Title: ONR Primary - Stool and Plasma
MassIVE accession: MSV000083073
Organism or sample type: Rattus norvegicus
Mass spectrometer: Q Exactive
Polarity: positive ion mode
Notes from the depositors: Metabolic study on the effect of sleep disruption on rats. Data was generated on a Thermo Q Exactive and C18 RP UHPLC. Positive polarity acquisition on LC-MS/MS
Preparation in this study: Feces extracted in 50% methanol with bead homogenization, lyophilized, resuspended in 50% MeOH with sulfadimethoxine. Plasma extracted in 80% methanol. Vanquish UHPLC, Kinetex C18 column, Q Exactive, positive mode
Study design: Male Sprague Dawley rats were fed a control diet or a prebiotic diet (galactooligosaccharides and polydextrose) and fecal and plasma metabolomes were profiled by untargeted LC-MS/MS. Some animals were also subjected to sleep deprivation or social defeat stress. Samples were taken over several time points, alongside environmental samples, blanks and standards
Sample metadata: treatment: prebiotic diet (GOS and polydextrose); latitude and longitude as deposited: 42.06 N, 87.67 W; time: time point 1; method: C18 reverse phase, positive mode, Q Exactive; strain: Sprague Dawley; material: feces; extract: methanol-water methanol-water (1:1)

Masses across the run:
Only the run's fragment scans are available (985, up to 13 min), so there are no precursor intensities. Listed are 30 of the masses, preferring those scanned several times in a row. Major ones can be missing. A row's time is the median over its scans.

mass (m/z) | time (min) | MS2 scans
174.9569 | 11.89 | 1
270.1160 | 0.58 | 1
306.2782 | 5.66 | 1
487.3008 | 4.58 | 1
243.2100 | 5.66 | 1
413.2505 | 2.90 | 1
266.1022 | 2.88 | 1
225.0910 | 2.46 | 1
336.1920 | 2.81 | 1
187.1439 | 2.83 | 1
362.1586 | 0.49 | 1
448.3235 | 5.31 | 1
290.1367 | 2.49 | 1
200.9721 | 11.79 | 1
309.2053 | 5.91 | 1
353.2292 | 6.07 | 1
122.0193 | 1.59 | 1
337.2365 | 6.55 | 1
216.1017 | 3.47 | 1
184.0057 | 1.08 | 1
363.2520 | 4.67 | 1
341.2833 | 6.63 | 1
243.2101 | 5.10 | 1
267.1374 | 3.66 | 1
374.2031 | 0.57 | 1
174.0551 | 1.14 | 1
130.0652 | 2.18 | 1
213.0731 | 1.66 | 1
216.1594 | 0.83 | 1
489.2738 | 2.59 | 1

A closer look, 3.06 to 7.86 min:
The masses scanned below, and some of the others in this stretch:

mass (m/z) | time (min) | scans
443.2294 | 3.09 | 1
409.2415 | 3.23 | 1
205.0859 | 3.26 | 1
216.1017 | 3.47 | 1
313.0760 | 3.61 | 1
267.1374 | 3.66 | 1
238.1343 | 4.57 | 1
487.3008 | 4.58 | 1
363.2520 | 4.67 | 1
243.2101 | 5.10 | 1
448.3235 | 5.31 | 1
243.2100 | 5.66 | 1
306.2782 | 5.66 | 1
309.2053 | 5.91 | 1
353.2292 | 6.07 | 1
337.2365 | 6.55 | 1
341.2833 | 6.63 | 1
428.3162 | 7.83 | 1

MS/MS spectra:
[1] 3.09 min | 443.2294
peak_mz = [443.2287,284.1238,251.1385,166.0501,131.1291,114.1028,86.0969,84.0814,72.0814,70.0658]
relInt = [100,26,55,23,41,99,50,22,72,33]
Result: Likely formula C23H30N4O5 ([M+H]+, ion C23H31N4O5+). This scan alone may not settle the call. (p = 0.87).
Peaks:
  m/z 70.0658 C4H8N+
  m/z 72.0814 C4H10N+
  m/z 84.0814 C5H10N+
  m/z 86.0969 C5H12N+
  m/z 114.1028 C5H12N3+
  m/z 131.1291 C5H15N4+
  m/z 166.0501 C8H8NO3+
  m/z 251.1385 C13H19N2O3+ (C10H12N2O2 lost)
  m/z 284.1238 C12H18N3O5+ (C11H13N lost)
  m/z 443.2287 C23H31N4O5+ (precursor)

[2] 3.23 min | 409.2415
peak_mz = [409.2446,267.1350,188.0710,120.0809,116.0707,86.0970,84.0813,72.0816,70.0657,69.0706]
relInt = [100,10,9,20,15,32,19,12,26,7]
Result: Likely formula C18H34N4O5 ([M+Na]+, ion C18H34N4NaO5+). This ion alone may not settle the call. (p = 0.90).
Peaks:
  m/z 69.0706 C5H9+
  m/z 70.0657 C4H8N+
  m/z 72.0816 C4H10N+
  m/z 84.0813 C5H10N+
  m/z 86.0970 C5H12N+
  m/z 116.0707 C5H10NO2+
  m/z 120.0809 C8H10N+
  m/z 188.0710 C11H10NO2+
  m/z 409.2446 C18H34N4NaO5+ (precursor)

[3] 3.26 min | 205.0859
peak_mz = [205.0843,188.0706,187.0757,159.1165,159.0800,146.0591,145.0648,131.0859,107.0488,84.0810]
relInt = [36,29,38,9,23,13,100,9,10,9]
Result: Composition C12H13O3+; not identified further. This scan alone may not settle the call. (p = 0.98).
Peaks:
  m/z 107.0488 C7H7O+ (C5H6O2 lost)
  m/z 131.0859 C10H11+ (C2H2O3 lost)
  m/z 145.0648 C10H9O+ (C2H4O2 lost)
  m/z 159.0800 C11H11O+ (CH2O2 lost)
  m/z 187.0757 C12H11O2+ (H2O lost)
  m/z 205.0843 C12H13O3+ (precursor)

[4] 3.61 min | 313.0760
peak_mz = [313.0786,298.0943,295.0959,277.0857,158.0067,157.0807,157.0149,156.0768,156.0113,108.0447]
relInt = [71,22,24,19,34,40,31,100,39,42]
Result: Small ions: 156.0768 C6H10N3O2+, 108.0447 C6H6NO+. No confident formula. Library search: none.

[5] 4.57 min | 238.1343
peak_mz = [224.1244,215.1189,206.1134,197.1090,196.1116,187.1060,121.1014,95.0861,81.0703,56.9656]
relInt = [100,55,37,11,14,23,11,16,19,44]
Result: Small ions: 121.1014 C9H13+, 95.0861 C7H11+, 81.0703 C6H9+. No confident formula. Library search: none.

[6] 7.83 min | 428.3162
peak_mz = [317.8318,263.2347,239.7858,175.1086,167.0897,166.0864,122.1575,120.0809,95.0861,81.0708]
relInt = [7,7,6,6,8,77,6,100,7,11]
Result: Likely formula C27H41NO3 ([M+H]+, ion C27H42NO3+). (p = 0.98).
Peaks:
  m/z 81.0708 C6H9+
  m/z 95.0861 C7H11+
  m/z 120.0809 C8H10N+
  m/z 166.0864 C9H12NO2+

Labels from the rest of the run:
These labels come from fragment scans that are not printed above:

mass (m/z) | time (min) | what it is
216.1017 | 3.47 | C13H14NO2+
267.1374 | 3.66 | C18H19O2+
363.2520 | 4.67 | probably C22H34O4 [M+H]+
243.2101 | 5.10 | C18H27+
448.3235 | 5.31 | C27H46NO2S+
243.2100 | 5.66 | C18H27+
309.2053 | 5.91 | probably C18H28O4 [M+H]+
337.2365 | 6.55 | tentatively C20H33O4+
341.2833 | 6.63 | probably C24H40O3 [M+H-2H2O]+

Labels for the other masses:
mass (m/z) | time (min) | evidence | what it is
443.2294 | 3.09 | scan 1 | probably C23H30N4O5 [M+H]+
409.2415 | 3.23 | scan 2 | probably C18H34N4O5 [M+Na]+
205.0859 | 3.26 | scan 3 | probably C12H13O3+
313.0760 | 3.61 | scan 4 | not assigned
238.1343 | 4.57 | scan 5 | not assigned
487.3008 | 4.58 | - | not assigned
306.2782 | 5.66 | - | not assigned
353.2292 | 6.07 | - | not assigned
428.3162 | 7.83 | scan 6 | probably C27H41NO3 [M+H]+